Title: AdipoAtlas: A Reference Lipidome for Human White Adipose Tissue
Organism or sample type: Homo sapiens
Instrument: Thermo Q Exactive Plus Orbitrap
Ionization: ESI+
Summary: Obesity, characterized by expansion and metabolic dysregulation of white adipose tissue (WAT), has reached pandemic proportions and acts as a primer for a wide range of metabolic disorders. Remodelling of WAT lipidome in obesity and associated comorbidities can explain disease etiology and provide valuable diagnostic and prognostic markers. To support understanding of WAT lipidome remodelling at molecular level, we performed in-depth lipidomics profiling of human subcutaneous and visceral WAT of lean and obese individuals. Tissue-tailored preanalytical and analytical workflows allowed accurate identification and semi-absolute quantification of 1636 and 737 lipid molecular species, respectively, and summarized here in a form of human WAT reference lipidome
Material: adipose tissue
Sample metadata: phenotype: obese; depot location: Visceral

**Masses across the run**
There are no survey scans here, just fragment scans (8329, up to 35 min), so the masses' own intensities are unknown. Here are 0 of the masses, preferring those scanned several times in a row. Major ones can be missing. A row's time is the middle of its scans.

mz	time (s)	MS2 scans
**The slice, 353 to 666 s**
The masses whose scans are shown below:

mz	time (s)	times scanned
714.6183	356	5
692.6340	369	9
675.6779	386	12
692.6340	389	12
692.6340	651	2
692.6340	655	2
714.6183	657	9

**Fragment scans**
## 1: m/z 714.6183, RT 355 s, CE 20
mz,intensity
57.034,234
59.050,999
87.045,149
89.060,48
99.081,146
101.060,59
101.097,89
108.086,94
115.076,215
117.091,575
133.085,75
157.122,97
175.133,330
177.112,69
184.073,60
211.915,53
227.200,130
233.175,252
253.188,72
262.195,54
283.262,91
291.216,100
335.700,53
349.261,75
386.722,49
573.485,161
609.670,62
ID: Ion formula probably C47H81NNaO2+. This ion alone may not settle the call. Estimated probability 0.51.
Annotated peaks:
57.034 C3H5O+
59.050 C3H7O+
87.045 C4H7O2+
99.081 C6H11O+
101.060 C5H9O2+
101.097 C6H13O+
115.076 C6H11O2+
117.091 C6H13O2+
157.122 C9H17O2+
227.200 C14H27O2+
283.262 C18H35O2+

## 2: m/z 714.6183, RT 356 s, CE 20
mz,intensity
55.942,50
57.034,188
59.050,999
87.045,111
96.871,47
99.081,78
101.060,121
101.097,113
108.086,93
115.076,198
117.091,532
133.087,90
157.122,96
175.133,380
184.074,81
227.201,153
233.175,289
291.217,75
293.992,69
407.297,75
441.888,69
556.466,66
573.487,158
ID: Ion formula probably C47H81NNaO2+. This ion alone may not settle the call. Estimated probability 0.53.
Annotated peaks:
57.034 C3H5O+
59.050 C3H7O+
87.045 C4H7O2+
99.081 C6H11O+
101.060 C5H9O2+
101.097 C6H13O+
115.076 C6H11O2+
117.091 C6H13O2+
157.122 C9H17O2+
227.201 C14H27O2+
407.297 C28H39O2+

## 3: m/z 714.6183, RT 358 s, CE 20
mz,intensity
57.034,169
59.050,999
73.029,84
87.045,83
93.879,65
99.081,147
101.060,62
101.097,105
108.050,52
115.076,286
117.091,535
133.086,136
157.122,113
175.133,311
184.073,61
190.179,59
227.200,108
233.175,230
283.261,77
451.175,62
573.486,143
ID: Ion formula probably C47H81NNaO2+. This ion alone may not settle the call. Estimated probability 0.54.
Annotated peaks:
57.034 C3H5O+
59.050 C3H7O+
73.029 C3H5O2+
87.045 C4H7O2+
99.081 C6H11O+
101.060 C5H9O2+
101.097 C6H13O+
115.076 C6H11O2+
117.091 C6H13O2+
157.122 C9H17O2+
190.179 C10H24NO2+
227.200 C14H27O2+
283.261 C18H35O2+

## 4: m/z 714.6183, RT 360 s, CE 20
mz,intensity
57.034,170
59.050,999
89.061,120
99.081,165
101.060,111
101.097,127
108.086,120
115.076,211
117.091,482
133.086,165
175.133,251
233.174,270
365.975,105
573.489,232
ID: Ion formula probably C47H81NNaO2+. This ion alone may not settle the call. Estimated probability 0.54.
Annotated peaks:
57.034 C3H5O+
59.050 C3H7O+
99.081 C6H11O+
101.060 C5H9O2+
101.097 C6H13O+
115.076 C6H11O2+
117.091 C6H13O2+

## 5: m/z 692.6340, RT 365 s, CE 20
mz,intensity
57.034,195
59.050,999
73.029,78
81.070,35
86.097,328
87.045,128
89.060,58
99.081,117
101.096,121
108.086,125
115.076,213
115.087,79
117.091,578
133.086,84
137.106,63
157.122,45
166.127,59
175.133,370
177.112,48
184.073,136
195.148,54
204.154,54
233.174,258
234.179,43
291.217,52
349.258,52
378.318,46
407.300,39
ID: Ion formula probably C47H82NO2+. This scan alone may not settle the call. Estimated probability 0.66.
Annotated peaks:
57.034 C3H5O+
59.050 C3H7O+
73.029 C3H5O2+
87.045 C4H7O2+
99.081 C6H11O+
101.096 C6H13O+
115.076 C6H11O2+
117.091 C6H13O2+
157.122 C9H17O2+
378.318 C27H40N+

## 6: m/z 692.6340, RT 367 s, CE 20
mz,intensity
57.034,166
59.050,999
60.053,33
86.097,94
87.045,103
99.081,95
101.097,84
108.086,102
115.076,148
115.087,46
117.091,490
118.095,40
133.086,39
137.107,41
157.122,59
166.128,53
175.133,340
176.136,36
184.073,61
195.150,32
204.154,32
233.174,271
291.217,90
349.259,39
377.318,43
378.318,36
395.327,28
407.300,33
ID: Ion formula probably C47H82NO2+. This scan alone may not settle the call. Estimated probability 0.66.
Annotated peaks:
57.034 C3H5O+
59.050 C3H7O+
87.045 C4H7O2+
99.081 C6H11O+
101.097 C6H13O+
115.076 C6H11O2+
117.091 C6H13O2+
157.122 C9H17O2+
377.318 C28H41+

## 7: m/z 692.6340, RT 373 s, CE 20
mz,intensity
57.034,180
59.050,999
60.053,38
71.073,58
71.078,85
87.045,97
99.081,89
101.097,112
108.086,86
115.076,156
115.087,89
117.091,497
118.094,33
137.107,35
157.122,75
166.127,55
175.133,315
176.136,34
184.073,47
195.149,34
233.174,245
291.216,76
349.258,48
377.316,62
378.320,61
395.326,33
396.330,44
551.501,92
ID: Ion formula probably C47H82NO2+. This spectrum alone may not be enough to confirm it. Estimated probability 0.61.
Annotated peaks:
57.034 C3H5O+
59.050 C3H7O+
87.045 C4H7O2+
99.081 C6H11O+
101.097 C6H13O+
115.076 C6H11O2+
117.091 C6H13O2+
157.122 C9H17O2+
Ranked candidates for C47H78O2 [M+NH4]+:
0.20 CCCCCC=CCC=CCC=CCC=CCCCC(=O)OC1CCC2(C)C(CCC3C2CCC2(C)C(C(C)CCCC(C)C)CCC32)C1
0.03 CCCCCC=CCC=CCC=CCCCCC(=O)OC1CCC2(C)C(=CCC3C2CCC2(C)C(C(C)CCC(CC)C(C)C)CCC32)C1
0.03 CCC=CCC=CCC=CCCCCCCCCC(=O)OC1CCC2(C)C(=CCC3C2CCC2(C)C(C(C)CCC(C)C(C)C)CCC32)C1
0.74 something else

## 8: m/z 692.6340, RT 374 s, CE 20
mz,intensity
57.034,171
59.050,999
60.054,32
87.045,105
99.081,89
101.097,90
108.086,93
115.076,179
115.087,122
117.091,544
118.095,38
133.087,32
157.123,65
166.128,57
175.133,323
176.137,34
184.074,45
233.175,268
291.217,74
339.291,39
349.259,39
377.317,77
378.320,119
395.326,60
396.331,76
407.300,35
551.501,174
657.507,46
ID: Ion formula probably C47H82NO2+. This spectrum alone may not be enough to confirm it. Estimated probability 0.51.
Annotated peaks:
57.034 C3H5O+
59.050 C3H7O+
87.045 C4H7O2+
99.081 C6H11O+
101.097 C6H13O+
115.076 C6H11O2+
117.091 C6H13O2+
157.123 C9H17O2+
377.317 C28H41+

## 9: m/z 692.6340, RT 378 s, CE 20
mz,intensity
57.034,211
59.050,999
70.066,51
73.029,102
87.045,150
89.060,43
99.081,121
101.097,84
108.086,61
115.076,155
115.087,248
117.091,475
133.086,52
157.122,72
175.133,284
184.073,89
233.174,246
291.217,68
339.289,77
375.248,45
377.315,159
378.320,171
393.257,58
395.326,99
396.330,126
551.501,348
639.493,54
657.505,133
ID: Ion formula probably C47H82NO2+. This spectrum alone may not be enough to confirm it. Estimated probability 0.50.
Annotated peaks:
57.034 C3H5O+
59.050 C3H7O+
73.029 C3H5O2+
87.045 C4H7O2+
99.081 C6H11O+
101.097 C6H13O+
115.076 C6H11O2+
117.091 C6H13O2+
157.122 C9H17O2+
396.330 C27H42NO+

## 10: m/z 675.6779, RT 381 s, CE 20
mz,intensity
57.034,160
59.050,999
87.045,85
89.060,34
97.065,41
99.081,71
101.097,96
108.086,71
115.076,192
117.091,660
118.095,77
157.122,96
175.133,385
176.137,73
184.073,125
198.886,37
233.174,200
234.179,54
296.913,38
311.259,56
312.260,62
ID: Ion formula probably C44H87N2O2+. This spectrum alone may not be enough to confirm it. Estimated probability 0.50.
Annotated peaks:
57.034 C3H5O+
59.050 C3H7O+
87.045 C4H7O2+
97.065 C6H9O+
99.081 C6H11O+
101.097 C6H13O+
115.076 C6H11O2+
117.091 C6H13O2+
157.122 C9H17O2+

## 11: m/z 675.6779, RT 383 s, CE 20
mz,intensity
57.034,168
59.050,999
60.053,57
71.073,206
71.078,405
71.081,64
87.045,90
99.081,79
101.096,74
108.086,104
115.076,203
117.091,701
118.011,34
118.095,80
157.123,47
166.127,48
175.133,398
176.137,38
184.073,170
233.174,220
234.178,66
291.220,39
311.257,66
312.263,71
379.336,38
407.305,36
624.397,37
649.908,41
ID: Ion formula probably C44H87N2O2+. This spectrum alone may not be enough to confirm it. Estimated probability 0.53.
Annotated peaks:
57.034 C3H5O+
59.050 C3H7O+
87.045 C4H7O2+
99.081 C6H11O+
101.096 C6H13O+
115.076 C6H11O2+
117.091 C6H13O2+
157.123 C9H17O2+

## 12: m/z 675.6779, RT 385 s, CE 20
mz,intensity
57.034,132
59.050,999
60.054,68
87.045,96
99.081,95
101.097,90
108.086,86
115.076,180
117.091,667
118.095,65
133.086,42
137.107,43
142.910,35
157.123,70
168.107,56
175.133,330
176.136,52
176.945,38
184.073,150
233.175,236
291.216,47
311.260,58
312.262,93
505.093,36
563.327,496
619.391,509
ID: Ion formula probably C44H87N2O2+. This spectrum alone may not be enough to confirm it. Estimated probability 0.53.
Annotated peaks:
57.034 C3H5O+
59.050 C3H7O+
87.045 C4H7O2+
99.081 C6H11O+
101.097 C6H13O+
115.076 C6H11O2+
117.091 C6H13O2+
137.107 C8H13N2+
157.123 C9H17O2+

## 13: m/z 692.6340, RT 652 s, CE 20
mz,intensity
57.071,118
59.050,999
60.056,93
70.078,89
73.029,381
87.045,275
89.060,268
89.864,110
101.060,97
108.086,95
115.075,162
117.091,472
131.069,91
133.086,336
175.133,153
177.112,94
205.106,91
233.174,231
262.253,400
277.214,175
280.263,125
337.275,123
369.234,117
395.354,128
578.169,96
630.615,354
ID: Ion formula probably C47H82NO2+. Estimated probability 0.56.
Annotated peaks:
57.071 C4H9+
59.050 C3H7O+
73.029 C3H5O2+
87.045 C4H7O2+
101.060 C5H9O2+
115.075 C6H11O2+
117.091 C6H13O2+
262.253 C18H32N+
277.214 C18H29O2+
280.263 C18H34NO+

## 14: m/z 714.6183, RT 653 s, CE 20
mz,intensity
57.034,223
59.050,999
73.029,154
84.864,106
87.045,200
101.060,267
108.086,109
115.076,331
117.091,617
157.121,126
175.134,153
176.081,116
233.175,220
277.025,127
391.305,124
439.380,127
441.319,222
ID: Ion formula probably C47H81NNaO2+. This ion alone may not settle the call. Estimated probability 0.52.
Annotated peaks:
57.034 C3H5O+
59.050 C3H7O+
73.029 C3H5O2+
87.045 C4H7O2+
101.060 C5H9O2+
115.076 C6H11O2+
117.091 C6H13O2+
157.121 C9H17O2+

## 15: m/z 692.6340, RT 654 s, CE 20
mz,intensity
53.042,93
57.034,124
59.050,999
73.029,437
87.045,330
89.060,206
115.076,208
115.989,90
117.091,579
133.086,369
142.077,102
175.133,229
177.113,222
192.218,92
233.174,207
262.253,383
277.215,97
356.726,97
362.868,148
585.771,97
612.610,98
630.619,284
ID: Ion formula probably C47H82NO2+. Estimated probability 0.56.
Annotated peaks:
57.034 C3H5O+
59.050 C3H7O+
73.029 C3H5O2+
87.045 C4H7O2+
115.076 C6H11O2+
117.091 C6H13O2+
262.253 C18H32N+
277.215 C18H29O2+
612.610 C42H78NO+ (loss of C5H4O)

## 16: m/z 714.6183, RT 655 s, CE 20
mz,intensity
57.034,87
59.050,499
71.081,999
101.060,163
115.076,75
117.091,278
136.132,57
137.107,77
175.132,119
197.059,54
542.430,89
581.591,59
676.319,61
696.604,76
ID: Ion formula probably C47H81NNaO2+. This ion alone may not settle the call. Estimated probability 0.55.
Annotated peaks:
57.034 C3H5O+
59.050 C3H7O+
101.060 C5H9O2+
115.076 C6H11O2+
117.091 C6H13O2+
542.430 C36H57NNaO+
696.604 C47H79NNaO+ (loss of H2O)

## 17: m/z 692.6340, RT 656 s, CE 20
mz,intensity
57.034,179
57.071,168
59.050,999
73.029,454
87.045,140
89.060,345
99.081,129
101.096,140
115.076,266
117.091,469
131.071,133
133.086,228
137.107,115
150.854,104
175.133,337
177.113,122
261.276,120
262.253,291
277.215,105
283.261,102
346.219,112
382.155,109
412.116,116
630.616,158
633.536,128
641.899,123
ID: Ion formula probably C47H82NO2+. This scan alone may not settle the call. Estimated probability 0.67.
Annotated peaks:
57.034 C3H5O+
57.071 C4H9+
59.050 C3H7O+
73.029 C3H5O2+
87.045 C4H7O2+
99.081 C6H11O+
101.096 C6H13O+
115.076 C6H11O2+
117.091 C6H13O2+
262.253 C18H32N+
277.215 C18H29O2+
283.261 C18H35O2+

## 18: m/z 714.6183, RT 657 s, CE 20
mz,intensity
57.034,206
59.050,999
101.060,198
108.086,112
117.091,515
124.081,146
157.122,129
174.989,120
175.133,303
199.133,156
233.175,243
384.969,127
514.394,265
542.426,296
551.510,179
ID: Ion formula probably C47H81NNaO2+. This ion alone may not settle the call. Estimated probability 0.57.
Annotated peaks:
57.034 C3H5O+
59.050 C3H7O+
101.060 C5H9O2+
117.091 C6H13O2+
157.122 C9H17O2+

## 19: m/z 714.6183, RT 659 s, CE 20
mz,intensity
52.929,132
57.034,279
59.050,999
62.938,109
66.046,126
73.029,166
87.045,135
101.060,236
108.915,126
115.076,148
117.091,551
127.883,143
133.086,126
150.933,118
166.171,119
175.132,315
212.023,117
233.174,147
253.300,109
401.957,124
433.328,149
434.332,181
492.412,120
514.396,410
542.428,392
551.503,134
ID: Ion formula probably C47H81NNaO2+. This ion alone may not settle the call. Estimated probability 0.63.
Annotated peaks:
57.034 C3H5O+
59.050 C3H7O+
73.029 C3H5O2+
87.045 C4H7O2+
101.060 C5H9O2+
115.076 C6H11O2+
117.091 C6H13O2+

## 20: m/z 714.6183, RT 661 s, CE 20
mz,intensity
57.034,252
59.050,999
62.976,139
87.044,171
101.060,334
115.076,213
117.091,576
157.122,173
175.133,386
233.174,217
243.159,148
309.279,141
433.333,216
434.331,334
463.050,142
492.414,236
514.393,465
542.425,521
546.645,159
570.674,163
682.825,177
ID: Ion formula probably C47H81NNaO2+. This ion alone may not settle the call. Estimated probability 0.64.
Annotated peaks:
57.034 C3H5O+
59.050 C3H7O+
87.044 C4H7O2+
101.060 C5H9O2+
115.076 C6H11O2+
117.091 C6H13O2+
157.122 C9H17O2+
492.414 C32H55NNaO+

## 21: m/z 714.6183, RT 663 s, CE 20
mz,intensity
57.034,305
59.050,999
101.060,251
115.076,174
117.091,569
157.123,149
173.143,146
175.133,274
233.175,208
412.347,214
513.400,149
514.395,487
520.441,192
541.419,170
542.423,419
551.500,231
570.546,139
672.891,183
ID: Ion formula probably C47H81NNaO2+. This ion alone may not settle the call. Estimated probability 0.62.
Annotated peaks:
57.034 C3H5O+
59.050 C3H7O+
101.060 C5H9O2+
115.076 C6H11O2+
117.091 C6H13O2+
157.123 C9H17O2+

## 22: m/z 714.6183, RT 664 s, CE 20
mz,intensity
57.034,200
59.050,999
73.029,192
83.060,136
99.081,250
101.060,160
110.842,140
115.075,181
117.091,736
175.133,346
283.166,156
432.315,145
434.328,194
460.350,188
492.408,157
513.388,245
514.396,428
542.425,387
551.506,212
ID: Ion formula probably C47H81NNaO2+. This ion alone may not settle the call. Estimated probability 0.60.
Annotated peaks:
57.034 C3H5O+
59.050 C3H7O+
73.029 C3H5O2+
99.081 C6H11O+
101.060 C5H9O2+
115.075 C6H11O2+
117.091 C6H13O2+
283.166 C17H24NaO2+
460.350 C30H47NNaO+

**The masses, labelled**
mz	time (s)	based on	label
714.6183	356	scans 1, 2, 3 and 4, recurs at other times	tentatively C47H81NNaO2+ (perhaps background, or a peak's tail)
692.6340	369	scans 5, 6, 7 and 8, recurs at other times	tentatively C47H82NO2+ (perhaps background, or a peak's tail)
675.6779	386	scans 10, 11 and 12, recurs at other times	tentatively C44H87N2O2+ (perhaps background, or a peak's tail)
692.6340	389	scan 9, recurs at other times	tentatively C47H82NO2+ (perhaps background, or a peak's tail)
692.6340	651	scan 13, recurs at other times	tentatively C47H82NO2+ (perhaps background, or a peak's tail)
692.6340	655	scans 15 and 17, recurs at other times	tentatively C47H82NO2+ (perhaps background, or a peak's tail)
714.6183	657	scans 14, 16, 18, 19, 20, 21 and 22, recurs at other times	tentatively C47H81NNaO2+ (perhaps background, or a peak's tail)